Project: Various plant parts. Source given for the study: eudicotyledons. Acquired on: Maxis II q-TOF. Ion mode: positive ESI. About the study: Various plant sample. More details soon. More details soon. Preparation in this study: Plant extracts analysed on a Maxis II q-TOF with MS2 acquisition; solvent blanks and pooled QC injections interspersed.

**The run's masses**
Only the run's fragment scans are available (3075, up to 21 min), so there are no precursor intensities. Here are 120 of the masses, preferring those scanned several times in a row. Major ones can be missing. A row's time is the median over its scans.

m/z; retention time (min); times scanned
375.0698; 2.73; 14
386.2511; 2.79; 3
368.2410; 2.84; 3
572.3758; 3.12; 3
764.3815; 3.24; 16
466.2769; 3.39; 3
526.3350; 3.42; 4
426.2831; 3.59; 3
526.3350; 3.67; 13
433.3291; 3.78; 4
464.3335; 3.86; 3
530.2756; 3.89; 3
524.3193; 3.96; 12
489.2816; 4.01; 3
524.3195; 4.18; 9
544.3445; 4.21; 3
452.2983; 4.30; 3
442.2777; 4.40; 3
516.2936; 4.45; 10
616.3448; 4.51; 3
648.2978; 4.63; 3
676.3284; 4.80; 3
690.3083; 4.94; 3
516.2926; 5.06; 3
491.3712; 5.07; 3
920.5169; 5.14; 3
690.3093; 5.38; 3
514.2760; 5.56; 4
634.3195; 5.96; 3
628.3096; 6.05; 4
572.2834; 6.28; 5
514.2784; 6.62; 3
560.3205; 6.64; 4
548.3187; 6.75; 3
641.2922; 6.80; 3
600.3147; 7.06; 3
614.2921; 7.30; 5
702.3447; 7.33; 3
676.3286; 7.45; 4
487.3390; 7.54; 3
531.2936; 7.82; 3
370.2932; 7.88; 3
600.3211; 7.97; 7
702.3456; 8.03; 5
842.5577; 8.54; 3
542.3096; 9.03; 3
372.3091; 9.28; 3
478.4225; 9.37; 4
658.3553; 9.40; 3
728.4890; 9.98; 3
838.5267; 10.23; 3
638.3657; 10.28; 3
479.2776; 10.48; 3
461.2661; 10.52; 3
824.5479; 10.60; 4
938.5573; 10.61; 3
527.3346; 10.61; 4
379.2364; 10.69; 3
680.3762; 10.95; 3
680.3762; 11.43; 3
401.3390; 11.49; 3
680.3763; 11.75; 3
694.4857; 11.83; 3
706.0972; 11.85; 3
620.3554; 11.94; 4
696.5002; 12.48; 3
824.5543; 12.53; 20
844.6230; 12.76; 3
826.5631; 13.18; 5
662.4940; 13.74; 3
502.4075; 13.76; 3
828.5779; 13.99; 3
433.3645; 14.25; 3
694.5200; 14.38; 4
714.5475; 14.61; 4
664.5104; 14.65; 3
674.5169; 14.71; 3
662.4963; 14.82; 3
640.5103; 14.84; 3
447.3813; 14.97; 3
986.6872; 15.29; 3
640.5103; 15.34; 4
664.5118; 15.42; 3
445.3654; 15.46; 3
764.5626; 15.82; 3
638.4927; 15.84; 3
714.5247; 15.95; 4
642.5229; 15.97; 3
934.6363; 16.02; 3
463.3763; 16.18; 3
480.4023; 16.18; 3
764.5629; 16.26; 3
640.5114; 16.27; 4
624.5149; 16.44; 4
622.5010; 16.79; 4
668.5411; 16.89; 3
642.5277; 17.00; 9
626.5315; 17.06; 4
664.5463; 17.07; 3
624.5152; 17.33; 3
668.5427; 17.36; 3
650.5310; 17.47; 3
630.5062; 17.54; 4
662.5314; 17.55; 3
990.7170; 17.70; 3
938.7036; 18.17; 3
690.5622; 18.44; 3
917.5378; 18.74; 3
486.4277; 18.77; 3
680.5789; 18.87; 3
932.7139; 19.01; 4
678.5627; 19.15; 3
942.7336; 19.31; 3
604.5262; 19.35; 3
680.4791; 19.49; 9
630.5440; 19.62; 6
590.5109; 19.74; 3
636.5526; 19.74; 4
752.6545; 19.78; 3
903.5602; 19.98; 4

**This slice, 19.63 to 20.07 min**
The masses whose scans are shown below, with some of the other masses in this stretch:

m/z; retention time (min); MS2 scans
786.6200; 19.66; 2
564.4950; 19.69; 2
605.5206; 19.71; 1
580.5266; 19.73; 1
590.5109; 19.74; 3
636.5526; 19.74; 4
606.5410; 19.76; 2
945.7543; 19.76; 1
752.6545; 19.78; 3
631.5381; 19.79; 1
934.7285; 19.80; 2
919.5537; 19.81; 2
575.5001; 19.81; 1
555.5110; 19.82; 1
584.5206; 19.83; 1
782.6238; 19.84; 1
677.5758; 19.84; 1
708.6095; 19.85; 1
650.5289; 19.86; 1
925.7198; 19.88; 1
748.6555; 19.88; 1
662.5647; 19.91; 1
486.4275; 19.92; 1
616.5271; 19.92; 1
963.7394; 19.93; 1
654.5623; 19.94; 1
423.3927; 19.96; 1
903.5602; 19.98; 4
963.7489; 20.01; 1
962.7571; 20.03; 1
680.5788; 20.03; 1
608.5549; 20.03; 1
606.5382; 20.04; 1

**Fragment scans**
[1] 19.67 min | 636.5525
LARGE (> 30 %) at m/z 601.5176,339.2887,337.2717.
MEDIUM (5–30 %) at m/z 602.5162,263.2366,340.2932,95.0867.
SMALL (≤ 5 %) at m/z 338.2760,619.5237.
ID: The ion is C39H74NO5+.
Peak assignments:
  m/z 263.2366 C18H31O+
  m/z 337.2717 C21H37O3+
  m/z 339.2887 C21H39O3+
  m/z 601.5176 C39H69O4+ (loss of H2O + NH3)
  m/z 602.5162 C38H68NO4+

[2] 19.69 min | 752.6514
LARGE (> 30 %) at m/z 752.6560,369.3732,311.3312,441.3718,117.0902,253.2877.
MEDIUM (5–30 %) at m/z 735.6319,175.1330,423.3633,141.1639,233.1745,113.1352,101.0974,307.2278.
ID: Likely formula C42H86O9 ([M+NH4]+, ion C42H90NO9+). Class: Organooxygen compounds.
Peak assignments:
  m/z 117.0902 C6H13O2+
  m/z 141.1639 C10H21+
  m/z 175.1330 C9H19O3+
  m/z 233.1745 C12H25O4+
  m/z 253.2877 C18H37+
  m/z 311.3312 C21H43O+
  m/z 369.3732 C24H49O2+
  m/z 735.6319 C42H87O9+ (loss of NH3)
  m/z 752.6560 C42H90NO9+ precursor

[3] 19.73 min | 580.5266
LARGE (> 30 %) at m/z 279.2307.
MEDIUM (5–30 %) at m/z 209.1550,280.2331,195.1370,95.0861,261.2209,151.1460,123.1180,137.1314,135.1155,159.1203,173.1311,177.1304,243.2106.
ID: Best ion formula, uncertain: C36H70NO4+. This ion alone may not settle the call.
Peak assignments:
  m/z 95.0861 C7H11+
  m/z 137.1314 C10H17+
  m/z 173.1311 C13H17+
  m/z 195.1370 C12H19O2+
  m/z 243.2106 C18H27+
  m/z 261.2209 C18H29O+
  m/z 279.2307 C18H31O2+

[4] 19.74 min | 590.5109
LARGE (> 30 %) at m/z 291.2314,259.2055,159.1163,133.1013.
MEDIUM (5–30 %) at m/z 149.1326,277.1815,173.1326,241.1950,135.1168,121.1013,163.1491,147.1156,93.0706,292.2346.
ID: Likely formula C37H64O4 ([M+NH4]+, ion C37H68NO4+).
Peak assignments:
  m/z 93.0706 C7H9+
  m/z 149.1326 C11H17+
  m/z 173.1326 C13H17+
  m/z 241.1950 C18H25+
  m/z 259.2055 C18H27O+
  m/z 291.2314 C19H31O2+

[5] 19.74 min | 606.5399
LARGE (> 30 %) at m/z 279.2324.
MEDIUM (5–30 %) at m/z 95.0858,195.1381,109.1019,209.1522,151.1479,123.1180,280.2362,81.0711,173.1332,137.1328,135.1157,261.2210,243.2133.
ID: [M+NH4]+ of C38H68O4; a weak lead is CCC=CCC=CCC=CCCCCCCCC(=O)OC(CCCCCC)CCCCCCCCCCCCC(=O)O or something close to it. Class: Fatty Acyls.
Peak assignments:
  m/z 95.0858 C7H11+
  m/z 137.1328 C10H17+
  m/z 151.1479 C11H19+
  m/z 195.1381 C12H19O2+
  m/z 209.1522 C13H21O2+
  m/z 261.2210 C18H29O+
  m/z 279.2324 C18H31O2+

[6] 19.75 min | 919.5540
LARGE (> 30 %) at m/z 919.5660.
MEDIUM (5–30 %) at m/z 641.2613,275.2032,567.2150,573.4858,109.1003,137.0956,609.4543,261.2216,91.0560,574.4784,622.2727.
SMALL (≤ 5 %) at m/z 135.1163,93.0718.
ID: Low-mass fragments fit 109.1003 C8H13+. No confident formula. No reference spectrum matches.

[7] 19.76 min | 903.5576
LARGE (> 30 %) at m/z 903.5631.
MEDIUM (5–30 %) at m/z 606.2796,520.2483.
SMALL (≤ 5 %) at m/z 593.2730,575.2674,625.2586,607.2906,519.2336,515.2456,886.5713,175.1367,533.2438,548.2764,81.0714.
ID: Best ion formula, uncertain: C55H75N4O7+. Class: Tetrapyrroles and derivatives.
Peak assignments:
  m/z 519.2336 C31H35O7+
  m/z 520.2483 C34H34NO4+
  m/z 533.2438 C34H33N2O4+
  m/z 575.2674 C37H37NO5+•
  m/z 593.2730 C35H37N4O5+
  m/z 606.2796 C38H40NO6+
  m/z 607.2906 C36H39N4O5+
  m/z 903.5631 C55H75N4O7+ precursor
Chance of each structure for C55H74N4O7 [M+H]+:
  C=Cc1c(C)c2cc3nc(c4c5nc(cc6[nH]c(cc1[nH]2)c(C)c6CC)C(C)=C5C(=O)OC4(O)C(=O)OC)C(CCC(=O)OCC=C(C)CCCC(C)CCCC(C)CCCC(C)C)C3C: 0.32
  C=Cc1c(C)c2cc3nc(c4c5nc(cc6[nH]c(cc1[nH]2)c(C)c6CC)C(C)=C5C1(O)OOC41C(=O)OC)C(CCC(=O)OCC=C(C)CCCC(C)CCCC(C)CCCC(C)C)C3C: 0.10
  something else: 0.58

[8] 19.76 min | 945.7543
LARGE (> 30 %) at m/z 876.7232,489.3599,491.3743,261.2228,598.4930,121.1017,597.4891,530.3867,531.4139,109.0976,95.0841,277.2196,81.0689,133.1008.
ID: Low-mass fragments fit 81.0689 C6H9+. No confident formula. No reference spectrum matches.

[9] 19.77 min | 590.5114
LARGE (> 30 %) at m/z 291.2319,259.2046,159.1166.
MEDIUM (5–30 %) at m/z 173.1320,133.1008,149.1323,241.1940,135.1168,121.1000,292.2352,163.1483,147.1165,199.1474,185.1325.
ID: Likely formula C37H64O4 ([M+NH4]+, ion C37H68NO4+).
Peak assignments:
  m/z 149.1323 C11H17+
  m/z 163.1483 C12H19+
  m/z 173.1320 C13H17+
  m/z 185.1325 C14H17+
  m/z 199.1474 C15H19+
  m/z 241.1940 C18H25+
  m/z 259.2046 C18H27O+
  m/z 291.2319 C19H31O2+

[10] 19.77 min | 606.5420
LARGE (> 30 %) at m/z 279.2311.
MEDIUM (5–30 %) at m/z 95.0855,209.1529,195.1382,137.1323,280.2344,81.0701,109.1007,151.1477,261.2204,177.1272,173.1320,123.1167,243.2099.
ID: [M+NH4]+ of C38H68O4; a weak lead is CCC=CCC=CCC=CCCCCCCCC(=O)OC(CCCCCC)CCCCCCCCCCCCC(=O)O or something close to it.
Peak assignments:
  m/z 81.0701 C6H9+
  m/z 95.0855 C7H11+
  m/z 109.1007 C8H13+
  m/z 123.1167 C9H15+
  m/z 137.1323 C10H17+
  m/z 151.1477 C11H19+
  m/z 173.1320 C13H17+
  m/z 177.1272 C12H17O+
  m/z 195.1382 C12H19O2+
  m/z 209.1529 C13H21O2+
  m/z 243.2099 C18H27+
  m/z 261.2204 C18H29O+
  m/z 279.2311 C18H31O2+

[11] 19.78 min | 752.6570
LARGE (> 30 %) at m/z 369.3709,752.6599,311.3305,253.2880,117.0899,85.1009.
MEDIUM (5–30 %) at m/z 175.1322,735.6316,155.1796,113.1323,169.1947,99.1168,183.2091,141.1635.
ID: Likely formula C42H86O9 ([M+NH4]+, ion C42H90NO9+). Class: Organooxygen compounds.
Peak assignments:
  m/z 85.1009 C6H13+
  m/z 99.1168 C7H15+
  m/z 113.1323 C8H17+
  m/z 117.0899 C6H13O2+
  m/z 141.1635 C10H21+
  m/z 155.1796 C11H23+
  m/z 169.1947 C12H25+
  m/z 175.1322 C9H19O3+
  m/z 183.2091 C13H27+
  m/z 253.2880 C18H37+
  m/z 311.3305 C21H43O+
  m/z 369.3709 C24H49O2+
  m/z 735.6316 C42H87O9+ (loss of NH3)
  m/z 752.6599 C42H90NO9+ precursor

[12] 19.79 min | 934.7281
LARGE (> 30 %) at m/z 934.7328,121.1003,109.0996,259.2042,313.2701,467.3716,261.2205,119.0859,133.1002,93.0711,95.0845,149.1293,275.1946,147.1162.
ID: Low-mass fragments fit 119.0859 C9H11+, 95.0845 C7H11+. No confident formula. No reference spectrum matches.

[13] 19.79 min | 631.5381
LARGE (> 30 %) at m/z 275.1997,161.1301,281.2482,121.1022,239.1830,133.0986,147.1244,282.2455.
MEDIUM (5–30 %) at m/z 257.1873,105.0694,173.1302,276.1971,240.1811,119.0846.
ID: Best ion formula, uncertain: C39H71N2O4+. This ion alone may not settle the call.

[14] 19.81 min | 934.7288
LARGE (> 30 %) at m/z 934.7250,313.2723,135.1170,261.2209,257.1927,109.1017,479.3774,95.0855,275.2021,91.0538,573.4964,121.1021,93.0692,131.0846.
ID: Low-mass fragments fit 131.0846 C10H11+, 109.1017 C8H13+, 95.0855 C7H11+, 93.0692 C7H9+, 91.0538 C7H7+. No confident formula. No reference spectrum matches.

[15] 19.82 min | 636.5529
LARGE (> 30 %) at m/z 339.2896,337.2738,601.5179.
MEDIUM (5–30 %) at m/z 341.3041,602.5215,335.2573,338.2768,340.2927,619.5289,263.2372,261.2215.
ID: Fragments are those of a diacylglycerol. Mass fits DG 18:1_18:2, C39H70O5, as [M+NH4]+.
Peak assignments:
  m/z 261.2215 C18H29O+
  m/z 263.2372 C18H31O+
  m/z 335.2573 C21H35O3+
  m/z 337.2738 C21H37O3+
  m/z 339.2896 C21H39O3+
  m/z 341.3041 C21H41O3+
  m/z 601.5179 C39H69O4+ (loss of H2O + NH3)
  m/z 619.5289 C39H71O5+ (loss of NH3)

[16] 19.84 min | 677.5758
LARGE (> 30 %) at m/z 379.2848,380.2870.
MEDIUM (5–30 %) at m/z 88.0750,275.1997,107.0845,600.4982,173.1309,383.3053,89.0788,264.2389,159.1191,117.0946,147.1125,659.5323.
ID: Low-mass fragments fit 107.0845 C8H11+, 88.0750 C4H10NO+. No confident formula. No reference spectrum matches.

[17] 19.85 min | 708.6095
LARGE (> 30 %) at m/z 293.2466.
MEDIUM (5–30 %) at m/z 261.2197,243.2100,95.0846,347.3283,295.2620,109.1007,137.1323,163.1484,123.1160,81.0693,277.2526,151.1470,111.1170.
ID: Best ion formula, uncertain: C43H82NO6+.
Peak assignments:
  m/z 81.0693 C6H9+
  m/z 95.0846 C7H11+
  m/z 109.1007 C8H13+
  m/z 111.1170 C8H15+
  m/z 123.1160 C9H15+
  m/z 137.1323 C10H17+
  m/z 151.1470 C11H19+
  m/z 163.1484 C12H19+
  m/z 243.2100 C18H27+
  m/z 261.2197 C18H29O+
  m/z 277.2526 C19H33O+
  m/z 293.2466 C19H33O2+
  m/z 295.2620 C19H35O2+
  m/z 347.3283 C24H43O+

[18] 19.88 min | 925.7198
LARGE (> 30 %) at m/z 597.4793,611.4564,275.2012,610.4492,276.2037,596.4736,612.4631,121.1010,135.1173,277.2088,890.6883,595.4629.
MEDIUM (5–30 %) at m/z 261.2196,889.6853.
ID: Best ion formula, uncertain: C61H97O6+. Some main peaks are unassigned, so the spectrum may be mixed.

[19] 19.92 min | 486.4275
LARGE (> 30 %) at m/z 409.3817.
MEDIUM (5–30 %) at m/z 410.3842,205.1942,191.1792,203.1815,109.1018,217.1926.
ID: Likely formula C32H52O2 ([M+NH4]+, ion C32H56NO2+).
Peak assignments:
  m/z 109.1018 C8H13+
  m/z 191.1792 C14H23+
  m/z 205.1942 C15H25+
  m/z 409.3817 C30H49+ (loss of C2H7NO2)
Chance of each structure for C32H52O2 [M+NH4]+:
  lupeol acetate, C=C(C)C1CCC2(C)CCC3(C)C(CCC4C5(C)CCC(OC(C)=O)C(C)(C)C5CCC43C)C12: 0.19
  taraxasterol acetate, C=C1CCC2(C)CCC3(C)C(CCC4C5(C)CCC(OC(C)=O)C(C)(C)C5CCC43C)C2C1C: 0.12
  Germanicol acetate, CC(=O)OC1CCC2(C)C(CCC3(C)C2CCC2C4=CC(C)(C)CCC4(C)CCC23C)C1(C)C: 0.09
  something else: 0.60

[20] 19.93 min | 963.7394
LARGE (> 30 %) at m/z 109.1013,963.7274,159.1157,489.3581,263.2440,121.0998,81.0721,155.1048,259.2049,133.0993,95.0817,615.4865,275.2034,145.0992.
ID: Low-mass fragments fit 109.1013 C8H13+. No confident formula. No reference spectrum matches.

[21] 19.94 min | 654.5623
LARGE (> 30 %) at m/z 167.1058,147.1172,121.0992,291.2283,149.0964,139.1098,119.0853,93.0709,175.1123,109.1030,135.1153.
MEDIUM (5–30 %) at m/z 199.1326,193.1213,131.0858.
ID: Best ion formula, uncertain: C39H76NO6+.

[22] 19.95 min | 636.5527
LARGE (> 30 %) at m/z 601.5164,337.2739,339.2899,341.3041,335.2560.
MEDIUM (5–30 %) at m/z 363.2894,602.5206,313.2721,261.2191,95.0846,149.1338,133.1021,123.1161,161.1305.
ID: Lipid: DG 36:3 (C39H70O5, [M+NH4]+).
Peak assignments:
  m/z 95.0846 C7H11+
  m/z 123.1161 C9H15+
  m/z 261.2191 C18H29O+
  m/z 313.2721 C19H37O3+
  m/z 335.2560 C21H35O3+
  m/z 337.2739 C21H37O3+
  m/z 339.2899 C21H39O3+
  m/z 341.3041 C21H41O3+
  m/z 363.2894 C23H39O3+
  m/z 601.5164 C39H69O4+ (loss of H2O + NH3)

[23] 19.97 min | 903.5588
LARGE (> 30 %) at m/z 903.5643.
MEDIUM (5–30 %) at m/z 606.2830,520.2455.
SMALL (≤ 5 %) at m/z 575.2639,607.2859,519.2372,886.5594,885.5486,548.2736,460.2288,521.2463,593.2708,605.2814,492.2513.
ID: Best ion formula, uncertain: C55H75N4O7+. The call may need more than this one scan.
Peak assignments:
  m/z 460.2288 C25H34NO7+
  m/z 492.2513 C33H34NO3+
  m/z 548.2736 C31H38N3O6+
  m/z 575.2639 C35H35N4O4+
  m/z 593.2708 C35H37N4O5+
  m/z 606.2830 C38H40NO6+
  m/z 885.5486 C55H73N4O6+ (loss of H2O)
  m/z 886.5594 C55H74N4O6+•
  m/z 903.5643 C55H75N4O7+ precursor

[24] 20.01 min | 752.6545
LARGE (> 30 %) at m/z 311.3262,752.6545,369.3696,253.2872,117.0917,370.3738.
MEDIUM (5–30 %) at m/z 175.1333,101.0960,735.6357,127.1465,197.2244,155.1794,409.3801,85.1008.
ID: Likely formula C42H86O9 ([M+NH4]+, ion C42H90NO9+). Class: Organooxygen compounds.
Peak assignments:
  m/z 85.1008 C6H13+
  m/z 101.0960 C6H13O+
  m/z 155.1794 C11H23+
  m/z 175.1333 C9H19O3+
  m/z 253.2872 C18H37+
  m/z 369.3696 C24H49O2+
  m/z 409.3801 C30H49+
  m/z 735.6357 C42H87O9+ (loss of NH3)
  m/z 752.6545 C42H90NO9+ precursor

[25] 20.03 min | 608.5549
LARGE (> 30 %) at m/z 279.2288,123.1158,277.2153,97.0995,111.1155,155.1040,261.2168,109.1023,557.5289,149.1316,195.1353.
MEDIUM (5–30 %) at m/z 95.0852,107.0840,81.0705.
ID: Low-mass fragments fit 149.1316 C11H17+, 123.1158 C9H15+, 111.1155 C8H15+, 95.0852 C7H11+, 81.0705 C6H9+. No confident formula. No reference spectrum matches.

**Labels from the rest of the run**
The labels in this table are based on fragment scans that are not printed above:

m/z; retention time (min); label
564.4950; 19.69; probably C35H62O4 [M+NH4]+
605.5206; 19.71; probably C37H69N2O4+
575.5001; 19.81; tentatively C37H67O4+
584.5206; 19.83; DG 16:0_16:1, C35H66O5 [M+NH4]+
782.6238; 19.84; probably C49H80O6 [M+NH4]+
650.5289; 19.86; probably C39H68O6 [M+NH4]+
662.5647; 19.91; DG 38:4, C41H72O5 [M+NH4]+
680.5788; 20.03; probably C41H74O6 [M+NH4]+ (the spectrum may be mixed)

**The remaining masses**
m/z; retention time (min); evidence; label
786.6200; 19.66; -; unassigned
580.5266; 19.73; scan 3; tentatively C36H70NO4+
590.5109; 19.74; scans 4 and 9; probably C37H64O4 [M+NH4]+
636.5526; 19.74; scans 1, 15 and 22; DG 18:1_18:2, C39H70O5 [M+NH4]+
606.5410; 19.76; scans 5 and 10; tentatively CCC=CCC=CCC=CCCCCCCCC(=O)OC(CCCCCC)CCCCCCCCCCCCC(=O)O or an isomer, C38H68O4 [M+NH4]+
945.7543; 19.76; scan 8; unassigned
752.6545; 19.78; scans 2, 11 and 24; probably C42H86O9 [M+NH4]+
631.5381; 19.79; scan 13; tentatively C39H71N2O4+
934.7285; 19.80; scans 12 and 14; unassigned
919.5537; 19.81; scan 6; unassigned
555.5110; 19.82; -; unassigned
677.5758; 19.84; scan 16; unassigned
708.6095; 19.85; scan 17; tentatively C43H82NO6+
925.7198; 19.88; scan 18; tentatively C61H97O6+ (the spectrum may be mixed)
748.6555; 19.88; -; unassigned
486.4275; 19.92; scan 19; probably C32H52O2 [M+NH4]+
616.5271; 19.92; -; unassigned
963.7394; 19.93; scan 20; unassigned
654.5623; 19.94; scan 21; tentatively C39H76NO6+
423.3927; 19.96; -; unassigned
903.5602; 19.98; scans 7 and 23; tentatively C55H75N4O7+
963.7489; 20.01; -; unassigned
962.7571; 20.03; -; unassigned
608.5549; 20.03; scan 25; unassigned
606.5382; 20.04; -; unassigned